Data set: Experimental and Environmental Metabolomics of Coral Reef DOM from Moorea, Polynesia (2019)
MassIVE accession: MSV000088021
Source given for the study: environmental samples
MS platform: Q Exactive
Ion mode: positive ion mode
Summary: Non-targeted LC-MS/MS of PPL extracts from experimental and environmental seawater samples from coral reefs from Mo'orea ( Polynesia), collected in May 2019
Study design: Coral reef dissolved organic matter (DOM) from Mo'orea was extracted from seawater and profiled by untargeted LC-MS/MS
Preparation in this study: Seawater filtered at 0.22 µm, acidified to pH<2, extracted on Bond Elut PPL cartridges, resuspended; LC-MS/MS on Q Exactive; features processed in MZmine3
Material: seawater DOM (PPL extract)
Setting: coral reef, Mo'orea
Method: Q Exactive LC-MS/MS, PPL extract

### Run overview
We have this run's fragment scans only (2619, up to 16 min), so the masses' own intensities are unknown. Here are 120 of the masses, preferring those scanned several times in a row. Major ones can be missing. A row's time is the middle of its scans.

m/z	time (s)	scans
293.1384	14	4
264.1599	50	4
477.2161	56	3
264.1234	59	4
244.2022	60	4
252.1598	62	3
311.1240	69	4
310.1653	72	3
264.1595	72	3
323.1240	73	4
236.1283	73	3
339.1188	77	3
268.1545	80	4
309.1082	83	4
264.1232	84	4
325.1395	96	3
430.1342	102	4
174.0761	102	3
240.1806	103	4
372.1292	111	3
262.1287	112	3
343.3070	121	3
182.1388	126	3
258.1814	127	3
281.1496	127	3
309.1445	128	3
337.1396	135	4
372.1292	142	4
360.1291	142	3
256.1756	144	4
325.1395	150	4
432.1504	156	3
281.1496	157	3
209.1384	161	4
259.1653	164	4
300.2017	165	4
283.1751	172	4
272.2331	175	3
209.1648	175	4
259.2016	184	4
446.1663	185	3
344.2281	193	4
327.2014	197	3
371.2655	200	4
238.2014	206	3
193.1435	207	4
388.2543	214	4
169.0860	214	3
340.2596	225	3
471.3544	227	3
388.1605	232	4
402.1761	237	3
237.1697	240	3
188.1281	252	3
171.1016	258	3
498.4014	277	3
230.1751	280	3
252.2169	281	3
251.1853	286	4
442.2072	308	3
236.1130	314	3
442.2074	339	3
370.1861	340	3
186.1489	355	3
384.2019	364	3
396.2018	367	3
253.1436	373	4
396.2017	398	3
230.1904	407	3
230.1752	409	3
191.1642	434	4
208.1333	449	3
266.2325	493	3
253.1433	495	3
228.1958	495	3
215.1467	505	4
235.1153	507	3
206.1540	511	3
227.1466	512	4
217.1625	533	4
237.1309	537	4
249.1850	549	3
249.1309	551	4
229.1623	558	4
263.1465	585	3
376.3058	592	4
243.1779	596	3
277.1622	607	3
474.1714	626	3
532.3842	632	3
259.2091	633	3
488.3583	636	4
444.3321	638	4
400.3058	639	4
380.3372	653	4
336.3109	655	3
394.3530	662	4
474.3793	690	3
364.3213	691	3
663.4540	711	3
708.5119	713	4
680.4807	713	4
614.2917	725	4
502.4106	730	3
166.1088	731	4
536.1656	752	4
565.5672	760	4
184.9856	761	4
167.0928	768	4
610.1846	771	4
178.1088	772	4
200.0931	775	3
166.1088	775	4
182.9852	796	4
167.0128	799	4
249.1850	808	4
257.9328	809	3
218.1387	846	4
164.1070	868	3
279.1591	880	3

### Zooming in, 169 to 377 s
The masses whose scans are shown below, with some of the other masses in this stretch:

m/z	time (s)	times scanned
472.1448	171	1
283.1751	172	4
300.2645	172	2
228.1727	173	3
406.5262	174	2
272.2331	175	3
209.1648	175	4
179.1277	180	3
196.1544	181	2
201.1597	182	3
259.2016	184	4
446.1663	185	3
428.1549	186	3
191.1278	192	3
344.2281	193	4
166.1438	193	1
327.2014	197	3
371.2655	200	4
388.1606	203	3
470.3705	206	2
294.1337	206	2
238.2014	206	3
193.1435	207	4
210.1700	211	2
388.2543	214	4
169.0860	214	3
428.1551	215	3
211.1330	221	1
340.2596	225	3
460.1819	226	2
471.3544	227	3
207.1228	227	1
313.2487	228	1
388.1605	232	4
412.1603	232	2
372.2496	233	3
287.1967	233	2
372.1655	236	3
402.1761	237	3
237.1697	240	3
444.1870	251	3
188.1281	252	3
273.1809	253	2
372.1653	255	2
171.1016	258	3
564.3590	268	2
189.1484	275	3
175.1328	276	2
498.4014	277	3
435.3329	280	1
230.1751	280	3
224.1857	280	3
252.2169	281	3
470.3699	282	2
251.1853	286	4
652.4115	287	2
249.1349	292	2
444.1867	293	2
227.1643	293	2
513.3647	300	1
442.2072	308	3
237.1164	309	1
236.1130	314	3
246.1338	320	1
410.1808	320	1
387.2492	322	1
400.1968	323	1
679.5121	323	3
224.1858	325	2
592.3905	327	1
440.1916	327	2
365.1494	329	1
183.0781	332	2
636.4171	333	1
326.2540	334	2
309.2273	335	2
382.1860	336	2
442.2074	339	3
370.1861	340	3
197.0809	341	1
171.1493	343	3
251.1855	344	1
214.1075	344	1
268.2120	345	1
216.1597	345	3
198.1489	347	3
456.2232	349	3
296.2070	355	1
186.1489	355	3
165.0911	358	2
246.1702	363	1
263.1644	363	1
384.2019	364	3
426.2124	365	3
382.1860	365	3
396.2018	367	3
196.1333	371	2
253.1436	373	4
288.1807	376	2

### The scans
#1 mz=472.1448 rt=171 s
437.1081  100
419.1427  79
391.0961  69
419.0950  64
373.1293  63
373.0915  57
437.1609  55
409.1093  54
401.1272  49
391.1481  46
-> Composition C20H26NO12+; not identified further. (p = 0.90).
Annotated peaks: 373.0915 C19H17O8+ | 419.1427 C17H25NO11+• | 437.1081 C20H21O11+ (H2O + NH3 lost)

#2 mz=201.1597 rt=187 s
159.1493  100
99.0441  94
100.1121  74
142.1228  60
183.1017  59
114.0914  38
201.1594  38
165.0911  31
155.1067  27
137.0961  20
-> C10H21N2O2+; most likely C10H20N2O2 as [M+H]+. No structure assigned. This scan alone may not settle the call. (p = 0.92).
Annotated peaks: 99.0441 C5H7O2+ | 100.1121 C6H14N+ | 114.0914 C6H12NO+ (C4H9NO lost) | 137.0961 C9H13O+ | 142.1228 C8H16NO+ (C2H5NO lost) | 155.1067 C9H15O2+ (CH6N2 lost) | 159.1493 C8H19N2O+ (C2H2O lost) | 201.1594 C10H21N2O2+ (precursor)

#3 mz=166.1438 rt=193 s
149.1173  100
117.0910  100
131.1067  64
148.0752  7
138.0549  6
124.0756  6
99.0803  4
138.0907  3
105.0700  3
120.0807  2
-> C7H20NO3+; most likely C7H16O3 as [M+NH4]+. No structure assigned. (p = 0.95).
Annotated peaks: 117.0910 C6H13O2+ | 131.1067 C7H15O2+ (H2O + NH3 lost) | 149.1173 C7H17O3+ (NH3 lost)

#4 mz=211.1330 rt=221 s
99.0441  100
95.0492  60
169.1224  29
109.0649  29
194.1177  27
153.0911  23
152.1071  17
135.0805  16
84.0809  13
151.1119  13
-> Losses from the precursor: C2H2O to 169.1224, C2H4O2 to 151.1119. By mass alone: 169.1224 C10H17O2+, 153.0911 C9H13O2+, 152.1071 C9H14NO+, 151.1119 C10H15O+, 135.0805 C9H11O+, 109.0649 C7H9O+, 99.0441 C5H7O2+, 95.0492 C6H7O+. Formula: undetermined. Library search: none.

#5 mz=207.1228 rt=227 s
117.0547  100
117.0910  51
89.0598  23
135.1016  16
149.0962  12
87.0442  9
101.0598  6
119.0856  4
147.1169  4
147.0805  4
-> C9H19O5+; most likely C9H18O5 as [M+H]+. No structure assigned. (p = 0.99).
Annotated peaks: 87.0442 C4H7O2+ | 89.0598 C4H9O2+ | 101.0598 C5H9O2+ | 117.0547 C5H9O3+ (C4H10O2 lost) | 117.0910 C6H13O2+ (C3H6O3 lost) | 135.1016 C6H15O3+ (C3H4O2 lost)

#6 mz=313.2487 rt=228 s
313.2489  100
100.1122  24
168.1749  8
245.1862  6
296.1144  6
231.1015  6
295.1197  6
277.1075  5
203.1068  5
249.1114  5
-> Losses from the precursor: C5H8 to 245.1862. By mass alone: 168.1749 C11H22N+, 100.1122 C6H14N+. Formula candidates: C17H33N2O3+ 0.17. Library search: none.

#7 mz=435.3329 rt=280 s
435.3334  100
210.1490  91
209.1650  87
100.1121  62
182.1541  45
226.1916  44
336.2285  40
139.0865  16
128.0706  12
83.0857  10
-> Tentative composition C24H43N4O3+. (p = 0.80).
Annotated peaks: 83.0857 C6H11+ | 100.1121 C6H14N+ | 128.0706 C6H10NO2+ | 139.0865 C7H11N2O+ | 182.1541 C11H20NO+ | 209.1650 C12H21N2O+ | 210.1490 C12H20NO2+ | 226.1916 C12H24N3O+ | 336.2285 C18H30N3O3+ (C6H13N lost) | 435.3334 C24H43N4O3+ (precursor)

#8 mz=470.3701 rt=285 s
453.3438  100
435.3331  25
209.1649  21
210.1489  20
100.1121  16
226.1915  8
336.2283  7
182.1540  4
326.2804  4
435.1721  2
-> [M+NH4]+ of C24H44N4O4; best candidate, uncertain: O=C1CCCCC(=O)NCCCCCCNC(=O)CCCCC(=O)NCCCCCCN1. (p = 0.68). Likely class: Lactams.
Candidates for C24H44N4O4 [M+NH4]+, with the chance of each: 68% O=C1CCCCC(=O)NCCCCCCNC(=O)CCCCC(=O)NCCCCCCN1 | 32% none of these
Annotated peaks: 100.1121 C6H14N+ | 182.1540 C11H20NO+ | 209.1649 C12H21N2O+ | 210.1489 C12H20NO2+ | 226.1915 C12H24N3O+ | 326.2804 C18H36N3O2+ | 435.3331 C24H43N4O3+ (H2O + NH3 lost) | 453.3438 C24H45N4O4+ (NH3 lost)

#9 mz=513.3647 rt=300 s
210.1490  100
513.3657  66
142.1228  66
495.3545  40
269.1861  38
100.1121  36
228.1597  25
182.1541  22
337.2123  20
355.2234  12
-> C26H49N4O6+; most likely C26H48N4O6 as [M+H]+. No structure assigned. (p = 0.98).
Annotated peaks: 100.1121 C6H14N+ | 142.1228 C8H16NO+ | 182.1541 C11H20NO+ | 210.1490 C12H20NO2+ | 228.1597 C12H22NO3+ | 269.1861 C14H25N2O3+ | 337.2123 C18H29N2O4+ | 355.2234 C18H31N2O5+ | 495.3545 C26H47N4O5+ (H2O lost) | 513.3657 C26H49N4O6+ (precursor)

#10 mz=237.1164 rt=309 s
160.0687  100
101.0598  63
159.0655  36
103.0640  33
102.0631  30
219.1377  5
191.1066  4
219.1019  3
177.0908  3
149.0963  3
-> Composition C9H18NO6+; not identified further. What was isolated is the M+1 isotope of that ion.

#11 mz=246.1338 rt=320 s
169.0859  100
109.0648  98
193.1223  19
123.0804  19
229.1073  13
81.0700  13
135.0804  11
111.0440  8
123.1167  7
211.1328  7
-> C11H20NO5+; most likely C11H16O5 as [M+NH4]+. No structure assigned. (p = 0.99).
Annotated peaks: 81.0700 C6H9+ | 109.0648 C7H9O+ | 111.0440 C6H7O2+ | 123.0804 C8H11O+ | 123.1167 C9H15+ | 135.0804 C9H11O+ | 169.0859 C9H13O3+ (C2H7NO2 lost) | 229.1073 C11H17O5+ (NH3 lost)

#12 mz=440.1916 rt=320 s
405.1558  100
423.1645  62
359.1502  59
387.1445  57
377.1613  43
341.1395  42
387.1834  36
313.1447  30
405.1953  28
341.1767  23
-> C21H30NO9+; most likely C21H26O9 as [M+NH4]+. No structure assigned. (p = 0.98).
Annotated peaks: 341.1395 C20H21O5+ | 387.1445 C21H23O7+ (2 H2O + NH3 lost) | 405.1558 C21H25O8+ (H2O + NH3 lost) | 423.1645 C21H27O9+ (NH3 lost)

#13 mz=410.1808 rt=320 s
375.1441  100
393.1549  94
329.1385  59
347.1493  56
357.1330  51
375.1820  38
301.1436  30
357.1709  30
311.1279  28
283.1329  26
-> Composition C20H28NO8+; not identified further. (p = 1.00).
Annotated peaks: 283.1329 C18H19O3+ | 301.1436 C18H21O4+ | 311.1279 C19H19O4+ | 329.1385 C19H21O5+ | 347.1493 C19H23O6+ (CH5NO2 lost) | 357.1330 C20H21O6+ (2 H2O + NH3 lost) | 375.1441 C20H23O7+ (H2O + NH3 lost) | 393.1549 C20H25O8+ (NH3 lost)

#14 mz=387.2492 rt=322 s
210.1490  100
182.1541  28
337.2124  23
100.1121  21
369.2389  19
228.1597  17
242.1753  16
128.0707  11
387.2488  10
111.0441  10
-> C19H35N2O6+; most likely C19H34N2O6 as [M+H]+. No structure assigned. (p = 1.00).
Annotated peaks: 100.1121 C6H14N+ | 111.0441 C6H7O2+ | 128.0707 C6H10NO2+ | 182.1541 C11H20NO+ | 210.1490 C12H20NO2+ | 228.1597 C12H22NO3+ | 242.1753 C13H24NO3+ | 337.2124 C18H29N2O4+ | 369.2389 C19H33N2O5+ (H2O lost) | 387.2488 C19H35N2O6+ (precursor)

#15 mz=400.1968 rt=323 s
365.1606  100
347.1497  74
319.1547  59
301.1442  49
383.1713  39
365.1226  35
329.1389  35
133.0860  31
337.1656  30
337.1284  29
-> C19H30NO8+; most likely C19H26O8 as [M+NH4]+. No structure assigned. (p = 0.98).
Annotated peaks: 133.0860 C6H13O3+ | 301.1442 C18H21O4+ | 319.1547 C18H23O5+ | 329.1389 C19H21O5+ | 337.1284 C17H21O7+ | 337.1656 C18H25O6+ (CH5NO2 lost) | 347.1497 C19H23O6+ (2 H2O + NH3 lost) | 365.1606 C19H25O7+ (H2O + NH3 lost) | 383.1713 C19H27O8+ (NH3 lost)

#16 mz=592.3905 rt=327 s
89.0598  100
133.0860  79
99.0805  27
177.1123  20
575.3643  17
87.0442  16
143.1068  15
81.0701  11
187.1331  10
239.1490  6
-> C26H58NO13+; most likely C26H54O13 as [M+NH4]+. No structure assigned. (p = 0.99).
Annotated peaks: 81.0701 C6H9+ | 87.0442 C4H7O2+ | 89.0598 C4H9O2+ | 99.0805 C6H11O+ | 133.0860 C6H13O3+ | 143.1068 C8H15O2+ | 177.1123 C8H17O4+ | 187.1331 C10H19O3+ | 239.1490 C10H23O6+ | 575.3643 C26H55O13+ (NH3 lost)

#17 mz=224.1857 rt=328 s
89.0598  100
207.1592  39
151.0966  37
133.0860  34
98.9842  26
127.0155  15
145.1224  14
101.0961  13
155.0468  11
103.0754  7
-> C10H22O4, seen as [M+NH4]+; assigned to Triethylene glycol monobutyl ether, CCCCOCCOCCOCCO. (p = 0.96).
Candidates for C10H22O4 [M+NH4]+, with the chance of each: 96% Triethylene glycol monobutyl ether, CCCCOCCOCCOCCO | 4% none of these
Annotated peaks: 89.0598 C4H9O2+ (*CCOCCO) | 101.0961 C6H13O+ (*CCOCCCC) | 103.0754 C5H11O2+ | 145.1224 C8H17O2+ (*CCOCCOCCCC) | 151.0966 C6H15O4+ (*OCCOCCOCCO) | 207.1592 C10H23O4+ (NH3 lost)

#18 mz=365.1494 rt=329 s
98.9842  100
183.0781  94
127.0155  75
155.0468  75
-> Composition C12H31O8P2+; not identified further. (p = 1.00).
Annotated peaks: 98.9842 H4O4P+ | 127.0155 C2H8O4P+ | 155.0468 C4H12O4P+ | 183.0781 C6H16O4P+

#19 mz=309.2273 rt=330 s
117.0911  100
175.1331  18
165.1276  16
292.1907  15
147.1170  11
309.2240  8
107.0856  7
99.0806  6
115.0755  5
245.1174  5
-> C15H33O6+; most likely C15H32O6 as [M+H]+. No structure assigned. (p = 0.99). Likely class: Organooxygen compounds.
Annotated peaks: 99.0806 C6H11O+ | 107.0856 C8H11+ | 115.0755 C6H11O2+ | 117.0911 C6H13O2+ | 147.1170 C11H15+ | 165.1276 C11H17O+ | 175.1331 C9H19O3+ | 309.2240 C15H33O6+ (precursor)

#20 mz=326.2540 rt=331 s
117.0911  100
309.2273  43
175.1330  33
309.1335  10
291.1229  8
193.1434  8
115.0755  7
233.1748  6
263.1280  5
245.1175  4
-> Appears at about the same time as scan 19, and together they fit one molecule, C15H32O6, as [M+H]+ there and [M+NH4]+ here. That would make the ion C15H36NO6+.
Annotated peaks: 115.0755 C6H11O2+ | 117.0911 C6H13O2+ | 175.1330 C9H19O3+ | 193.1434 C9H21O4+ | 233.1748 C12H25O4+ | 309.2273 C15H33O6+ (NH3 lost)

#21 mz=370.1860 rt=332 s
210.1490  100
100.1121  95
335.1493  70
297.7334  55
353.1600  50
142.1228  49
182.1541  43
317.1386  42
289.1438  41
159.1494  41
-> Composition C18H28NO7+; not identified further. (p = 1.00).
Annotated peaks: 182.1541 C11H20NO+ | 210.1490 C12H20NO2+ | 289.1438 C17H21O4+ | 317.1386 C18H21O5+ (2 H2O + NH3 lost) | 335.1493 C18H23O6+ (H2O + NH3 lost) | 353.1600 C18H25O7+ (NH3 lost)

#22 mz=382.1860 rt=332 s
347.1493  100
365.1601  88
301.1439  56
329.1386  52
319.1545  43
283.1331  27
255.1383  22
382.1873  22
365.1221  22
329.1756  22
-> C19H28NO7+; most likely C19H24O7 as [M+NH4]+. No structure assigned. (p = 0.98).
Annotated peaks: 255.1383 C17H19O2+ | 283.1331 C18H19O3+ | 301.1439 C18H21O4+ | 319.1545 C18H23O5+ (CH5NO2 lost) | 329.1386 C19H21O5+ (2 H2O + NH3 lost) | 347.1493 C19H23O6+ (H2O + NH3 lost) | 365.1601 C19H25O7+ (NH3 lost) | 382.1873 C19H28NO7+ (precursor)

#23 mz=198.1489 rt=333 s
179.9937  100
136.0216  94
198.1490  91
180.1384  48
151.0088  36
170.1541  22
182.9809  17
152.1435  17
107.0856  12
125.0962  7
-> Composition C11H20NO2+; not identified further.

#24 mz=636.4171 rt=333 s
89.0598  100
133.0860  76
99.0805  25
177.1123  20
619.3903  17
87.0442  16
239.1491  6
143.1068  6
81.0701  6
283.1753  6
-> C28H62NO14+; most likely C28H58O14 as [M+NH4]+. No structure assigned. (p = 0.99).
Annotated peaks: 81.0701 C6H9+ | 87.0442 C4H7O2+ | 89.0598 C4H9O2+ | 99.0805 C6H11O+ | 133.0860 C6H13O3+ | 143.1068 C8H15O2+ | 177.1123 C8H17O4+ | 239.1491 C10H23O6+ | 283.1753 C12H27O7+ | 619.3903 C28H59O14+ (NH3 lost)

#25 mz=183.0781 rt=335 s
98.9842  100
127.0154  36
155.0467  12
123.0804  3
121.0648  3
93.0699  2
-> C6H15O4P, seen as [M+H]+; assigned to Triethyl phosphate, CCOP(=O)(OCC)OCC. (p = 0.98). Likely class: Organic phosphoric acids and derivatives.
Candidates for C6H15O4P [M+H]+, with the chance of each: 98% Triethyl phosphate, CCOP(=O)(OCC)OCC | 2% none of these
Annotated peaks: 98.9842 H4O4P+ (C6H12 lost) | 127.0154 C2H8O4P+ (C4H8 lost) | 155.0467 C4H12O4P+ (C2H4 lost)

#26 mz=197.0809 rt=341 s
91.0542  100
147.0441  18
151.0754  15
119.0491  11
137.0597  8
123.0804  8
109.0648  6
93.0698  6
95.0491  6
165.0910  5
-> C10H13O4+; most likely C10H12O4 as [M+H]+. No structure assigned. (p = 0.79).
Annotated peaks: 91.0542 C7H7+ | 93.0698 C7H9+ | 95.0491 C6H7O+ | 109.0648 C7H9O+ (C3H4O3 lost) | 119.0491 C8H7O+ (C2H6O3 lost) | 123.0804 C8H11O+ (C2H2O3 lost) | 137.0597 C8H9O2+ (C2H4O2 lost) | 147.0441 C9H7O2+ | 151.0754 C9H11O2+ (CH2O2 lost)

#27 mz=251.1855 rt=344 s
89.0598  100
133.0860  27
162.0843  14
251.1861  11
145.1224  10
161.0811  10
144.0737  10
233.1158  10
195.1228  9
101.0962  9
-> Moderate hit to Tetraethyleneglycol monobutyl ether, CCCCOCCOCCOCCOCCO; C12H26O5 as [M+H]+. The formula is firmer than the structure.
Annotated peaks: 89.0598 C4H9O2+ | 101.0962 C6H13O+ | 133.0860 C6H13O3+ | 145.1224 C8H17O2+ | 195.1228 C8H19O5+ (C4H8 lost) | 251.1861 C12H27O5+ (precursor)

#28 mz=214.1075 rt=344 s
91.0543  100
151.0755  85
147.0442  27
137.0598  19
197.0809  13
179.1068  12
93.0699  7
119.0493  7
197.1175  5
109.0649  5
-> Appears at about the same time as scan 26, and the two masses fit one molecule, C10H12O4, as [M+H]+ there and [M+NH4]+ here. So this ion is probably C10H16NO4+.
Annotated peaks: 91.0543 C7H7+ | 93.0699 C7H9+ | 109.0649 C7H9O+ | 119.0493 C8H7O+ | 137.0598 C8H9O2+ (C2H7NO2 lost) | 147.0442 C9H7O2+ | 151.0755 C9H11O2+ (CH5NO2 lost) | 197.0809 C10H13O4+ (NH3 lost)

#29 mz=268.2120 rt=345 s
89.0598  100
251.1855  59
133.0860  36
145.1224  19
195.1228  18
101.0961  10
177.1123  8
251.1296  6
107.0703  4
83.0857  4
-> Elutes with scan 27, and the two masses fit one molecule, C12H26O5, as [M+H]+ there and [M+NH4]+ here. C12H26O5, seen as [M+NH4]+; assigned to Tetraethyleneglycol monobutyl ether, CCCCOCCOCCOCCOCCO. (p = 0.92).
Candidates for C12H26O5 [M+NH4]+, with the chance of each: 92% Tetraethyleneglycol monobutyl ether, CCCCOCCOCCOCCOCCO | 8% none of these
Annotated peaks: 83.0857 C6H11+ | 89.0598 C4H9O2+ (*CCOCCO) | 101.0961 C6H13O+ (*CCOCCCC) | 107.0703 C4H11O3+ (*OCCOCCO) | 133.0860 C6H13O3+ (*CCOCCOCCO) | 145.1224 C8H17O2+ (*CCOCCOCCCC) | 195.1228 C8H19O5+ (*OCCOCCOCCOCCO) | 251.1855 C12H27O5+ (NH3 lost)

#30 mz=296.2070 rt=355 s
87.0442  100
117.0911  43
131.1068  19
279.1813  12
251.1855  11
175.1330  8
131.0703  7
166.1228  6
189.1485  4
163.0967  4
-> C13H30NO6+; most likely C13H26O6 as [M+NH4]+. No structure assigned. (p = 0.98).
Annotated peaks: 87.0442 C4H7O2+ | 117.0911 C6H13O2+ | 131.0703 C6H11O3+ | 131.1068 C7H15O2+ | 166.1228 C10H16NO+ | 175.1330 C9H19O3+ | 251.1855 C12H27O5+ (CH3NO lost) | 279.1813 C13H27O6+ (NH3 lost)

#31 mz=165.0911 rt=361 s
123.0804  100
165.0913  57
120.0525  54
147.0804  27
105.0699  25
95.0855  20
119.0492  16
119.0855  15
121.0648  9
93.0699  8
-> Composition C10H13O2+; not identified further. (p = 1.00).
Annotated peaks: 93.0699 C7H9+ (C3H4O2 lost) | 95.0855 C7H11+ (C3H2O2 lost) | 105.0699 C8H9+ (C2H4O2 lost) | 119.0492 C8H7O+ (C2H6O lost) | 119.0855 C9H11+ (CH2O2 lost) | 121.0648 C8H9O+ (C2H4O lost) | 123.0804 C8H11O+ (C2H2O lost) | 147.0804 C10H11O+ (H2O lost) | 165.0913 C10H13O2+ (precursor)

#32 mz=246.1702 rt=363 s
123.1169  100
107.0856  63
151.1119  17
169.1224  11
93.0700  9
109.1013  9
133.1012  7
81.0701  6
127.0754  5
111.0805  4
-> Composition C12H24NO4+; not identified further. (p = 1.00).
Annotated peaks: 81.0701 C6H9+ | 93.0700 C7H9+ | 107.0856 C8H11+ | 109.1013 C8H13+ | 123.1169 C9H15+ | 127.0754 C7H11O2+ | 133.1012 C10H13+ | 151.1119 C10H15O+ | 169.1224 C10H17O2+ (C2H7NO2 lost)

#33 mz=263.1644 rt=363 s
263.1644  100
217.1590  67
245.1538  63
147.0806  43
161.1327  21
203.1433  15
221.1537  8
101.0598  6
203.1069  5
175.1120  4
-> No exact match. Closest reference: Terrecyclic Acid, C=C1C(=O)CC2C3CCC(C(=O)O)C12CC3(C)C ([M+H]+ 249.1485), shifted by +14.0157 (+CH2). 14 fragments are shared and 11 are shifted. Formula C16H22O3, [M+H]+. Probably one more CH2 (methylated form or homolog); the site is not known. The scaffold is a hypothesis.
Annotated peaks: 147.0806 C10H11O+ | 161.1327 C12H17+ | 175.1120 C12H15O+ (C4H8O2 lost) | 203.1433 C14H19O+ (C2H4O2 lost) | 217.1590 C15H21O+ (CH2O2 lost) | 221.1537 C14H21O2+ (C2H2O lost) | 245.1538 C16H21O2+ (H2O lost) | 263.1644 C16H23O3+ (precursor)

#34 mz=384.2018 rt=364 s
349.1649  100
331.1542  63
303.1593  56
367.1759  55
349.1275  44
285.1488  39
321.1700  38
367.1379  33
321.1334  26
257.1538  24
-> C19H30NO7+; most likely C19H26O7 as [M+NH4]+. No structure assigned. (p = 0.98).
Annotated peaks: 257.1538 C17H21O2+ | 285.1488 C18H21O3+ | 303.1593 C18H23O4+ | 321.1334 C17H21O6+ | 321.1700 C18H25O5+ (CH5NO2 lost) | 331.1542 C19H23O5+ (2 H2O + NH3 lost) | 349.1649 C19H25O6+ (H2O + NH3 lost) | 367.1759 C19H27O7+ (NH3 lost)

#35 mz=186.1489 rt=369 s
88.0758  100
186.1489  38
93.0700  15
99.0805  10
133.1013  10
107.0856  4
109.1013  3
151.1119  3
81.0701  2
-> Composition C10H20NO2+; not identified further. (p = 1.00).
Annotated peaks: 88.0758 C4H10NO+ (C6H10O lost) | 93.0700 C7H9+ | 99.0805 C6H11O+ (C4H9NO lost) | 133.1013 C10H13+ (2 H2O + NH3 lost) | 186.1489 C10H20NO2+ (precursor)

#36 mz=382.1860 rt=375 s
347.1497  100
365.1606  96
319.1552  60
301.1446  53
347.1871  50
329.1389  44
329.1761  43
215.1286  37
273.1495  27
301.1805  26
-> C19H28NO7+; most likely C19H24O7 as [M+NH4]+. No structure assigned. (p = 0.94).
Annotated peaks: 215.1286 C11H19O4+ | 273.1495 C17H21O3+ | 329.1389 C19H21O5+ (2 H2O + NH3 lost) | 347.1497 C19H23O6+ (H2O + NH3 lost) | 365.1606 C19H25O7+ (NH3 lost)

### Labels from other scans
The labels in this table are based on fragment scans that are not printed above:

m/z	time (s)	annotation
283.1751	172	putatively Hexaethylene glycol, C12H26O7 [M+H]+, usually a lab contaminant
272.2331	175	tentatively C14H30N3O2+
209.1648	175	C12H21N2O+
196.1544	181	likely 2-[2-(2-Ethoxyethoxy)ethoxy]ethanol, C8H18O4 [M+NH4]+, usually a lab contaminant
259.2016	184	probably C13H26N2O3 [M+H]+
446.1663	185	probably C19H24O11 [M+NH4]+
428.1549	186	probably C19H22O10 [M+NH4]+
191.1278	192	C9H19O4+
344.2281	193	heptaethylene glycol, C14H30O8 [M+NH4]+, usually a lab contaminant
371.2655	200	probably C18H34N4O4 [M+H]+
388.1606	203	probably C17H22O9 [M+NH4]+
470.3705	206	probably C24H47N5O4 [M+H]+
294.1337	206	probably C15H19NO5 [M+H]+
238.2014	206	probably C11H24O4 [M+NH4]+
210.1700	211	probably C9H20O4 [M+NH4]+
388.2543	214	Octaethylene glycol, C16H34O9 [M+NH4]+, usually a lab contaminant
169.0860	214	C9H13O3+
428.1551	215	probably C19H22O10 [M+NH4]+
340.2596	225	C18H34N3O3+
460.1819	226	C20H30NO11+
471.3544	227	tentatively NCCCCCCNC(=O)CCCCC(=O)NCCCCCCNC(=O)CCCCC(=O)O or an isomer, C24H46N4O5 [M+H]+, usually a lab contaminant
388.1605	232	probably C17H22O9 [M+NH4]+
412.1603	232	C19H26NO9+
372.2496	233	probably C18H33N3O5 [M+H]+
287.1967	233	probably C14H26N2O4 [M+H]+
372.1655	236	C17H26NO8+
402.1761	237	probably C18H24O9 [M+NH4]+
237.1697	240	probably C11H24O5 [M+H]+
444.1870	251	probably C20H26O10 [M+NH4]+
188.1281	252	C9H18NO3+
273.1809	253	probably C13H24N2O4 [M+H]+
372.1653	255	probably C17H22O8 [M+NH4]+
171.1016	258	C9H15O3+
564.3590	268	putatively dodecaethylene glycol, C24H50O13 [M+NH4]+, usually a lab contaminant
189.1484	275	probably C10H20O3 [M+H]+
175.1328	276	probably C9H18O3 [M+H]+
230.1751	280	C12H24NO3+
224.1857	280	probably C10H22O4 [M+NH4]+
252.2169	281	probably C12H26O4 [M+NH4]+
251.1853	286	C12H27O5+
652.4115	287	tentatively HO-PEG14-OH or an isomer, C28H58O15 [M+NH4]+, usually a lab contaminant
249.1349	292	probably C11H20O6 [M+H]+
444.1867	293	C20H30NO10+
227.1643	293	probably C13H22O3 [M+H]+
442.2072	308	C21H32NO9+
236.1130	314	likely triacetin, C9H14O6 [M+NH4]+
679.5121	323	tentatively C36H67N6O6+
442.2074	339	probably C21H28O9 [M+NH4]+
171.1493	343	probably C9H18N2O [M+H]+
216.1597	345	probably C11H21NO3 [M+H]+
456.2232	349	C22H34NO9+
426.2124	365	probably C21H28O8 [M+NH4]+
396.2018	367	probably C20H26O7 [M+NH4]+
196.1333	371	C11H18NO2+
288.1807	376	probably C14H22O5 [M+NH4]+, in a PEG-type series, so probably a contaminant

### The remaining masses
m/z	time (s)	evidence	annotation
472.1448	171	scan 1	C20H26NO12+
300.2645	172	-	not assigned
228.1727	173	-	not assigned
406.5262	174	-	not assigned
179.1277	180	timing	probably [M+H]+ of the molecule that gives 196.1544 (likely 2-[2-(2-Ethoxyethoxy)ethoxy]ethanol), usually a lab contaminant
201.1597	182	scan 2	probably C10H20N2O2 [M+H]+
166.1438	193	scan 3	probably C7H16O3 [M+NH4]+
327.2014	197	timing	probably [M+H]+ of the molecule that gives 344.2281 (heptaethylene glycol), usually a lab contaminant
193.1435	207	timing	probably [M+H]+ of the molecule that gives 210.1700 (C9H20O4)
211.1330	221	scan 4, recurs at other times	not assigned (perhaps background, or a peak's tail)
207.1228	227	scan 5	probably C9H18O5 [M+H]+
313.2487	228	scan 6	not assigned
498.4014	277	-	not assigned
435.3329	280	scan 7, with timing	probably [M+H-H2O]+ of the molecule that gives 470.3699 (tentatively O=C1CCCCC(=O)NCCCCCCNC(=O)CCCCC(=O)NCCCCCCN1), usually a lab contaminant
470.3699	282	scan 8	tentatively O=C1CCCCC(=O)NCCCCCCNC(=O)CCCCC(=O)NCCCCCCN1, C24H44N4O4 [M+NH4]+, usually a lab contaminant
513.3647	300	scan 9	probably C26H48N4O6 [M+H]+
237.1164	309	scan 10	perhaps an isotope peak of C9H18NO6+
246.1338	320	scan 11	probably C11H16O5 [M+NH4]+
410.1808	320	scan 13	C20H28NO8+
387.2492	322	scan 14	probably C19H34N2O6 [M+H]+
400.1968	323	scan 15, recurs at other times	probably C19H26O8 [M+NH4]+ (perhaps background, or a peak's tail)
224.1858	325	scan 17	Triethylene glycol monobutyl ether, C10H22O4 [M+NH4]+, usually a lab contaminant
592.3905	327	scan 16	probably C26H54O13 [M+NH4]+, in a PEG-type series, so probably a contaminant
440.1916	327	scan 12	probably C21H26O9 [M+NH4]+
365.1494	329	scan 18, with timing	probably [2M+H]+ of the molecule that gives 183.0781 (Triethyl phosphate), usually a lab contaminant
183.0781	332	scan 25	Triethyl phosphate, C6H15O4P [M+H]+, usually a lab contaminant
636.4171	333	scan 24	probably C28H58O14 [M+NH4]+, in a PEG-type series, so probably a contaminant
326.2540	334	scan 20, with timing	probably [M+NH4]+ of the molecule that gives 309.2273 (C15H32O6)
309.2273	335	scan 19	probably C15H32O6 [M+H]+
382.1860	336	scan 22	probably C19H24O7 [M+NH4]+
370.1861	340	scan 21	C18H28NO7+
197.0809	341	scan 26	probably C10H12O4 [M+H]+
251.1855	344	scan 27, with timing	probably [M+H]+ of the molecule that gives 268.2120 (Tetraethyleneglycol monobutyl ether), usually a lab contaminant
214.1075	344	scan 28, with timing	probably [M+NH4]+ of the molecule that gives 197.0809 (C10H12O4)
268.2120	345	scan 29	Tetraethyleneglycol monobutyl ether, C12H26O5 [M+NH4]+, usually a lab contaminant
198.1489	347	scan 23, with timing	probably [M+H-H2O]+ of the molecule that gives 216.1597 (C11H21NO3)
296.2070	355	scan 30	probably C13H26O6 [M+NH4]+
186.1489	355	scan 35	C10H20NO2+
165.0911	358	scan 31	C10H13O2+
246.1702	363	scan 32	C12H24NO4+
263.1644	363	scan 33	probably C16H22O3 [M+H]+
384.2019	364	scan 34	probably C19H26O7 [M+NH4]+
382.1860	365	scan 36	probably C19H24O7 [M+NH4]+
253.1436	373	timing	probably [M+H-H2O]+ of the molecule that gives 288.1807 (C14H22O5), in a PEG-type series, so probably a contaminant

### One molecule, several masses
- At 181 s, 2 masses probably come from one molecule, likely 2-[2-(2-Ethoxyethoxy)ethoxy]ethanol (C8H18O4), usually a lab contaminant: 196.1544 [M+NH4]+ and 179.1277 [M+H]+.
- At 193 s, 2 masses probably come from one molecule, heptaethylene glycol (C14H30O8), usually a lab contaminant: 344.2281 [M+NH4]+ and 327.2014 [M+H]+.
- At 211 s, 2 masses probably come from one molecule, C9H20O4: 210.1700 [M+NH4]+ and 193.1435 [M+H]+.
- At 282 s, 2 masses probably come from one molecule, tentatively O=C1CCCCC(=O)NCCCCCCNC(=O)CCCCC(=O)NCCCCCCN1 (C24H44N4O4), usually a lab contaminant: 470.3699 [M+NH4]+ and 435.3329 [M+H-H2O]+.
- At 332 s, 2 masses probably come from one molecule, Triethyl phosphate (C6H15O4P), usually a lab contaminant: 183.0781 [M+H]+ and 365.1494 [2M+H]+.
- At 335 s, 2 masses probably come from one molecule, C15H32O6: 309.2273 [M+H]+ and 326.2540 [M+NH4]+.
- At 341 s, 2 masses probably come from one molecule, C10H12O4: 197.0809 [M+H]+ and 214.1075 [M+NH4]+.
- At 345 s, 2 masses probably come from one molecule, Tetraethyleneglycol monobutyl ether (C12H26O5), usually a lab contaminant: 268.2120 [M+NH4]+ and 251.1855 [M+H]+.
- At 345 s, 2 masses probably come from one molecule, C11H21NO3: 216.1597 [M+H]+ and 198.1489 [M+H-H2O]+.
- At 376 s, 2 masses probably come from one molecule, C14H22O5, in a PEG-type series, so probably a contaminant: 288.1807 [M+NH4]+ and 253.1436 [M+H-H2O]+.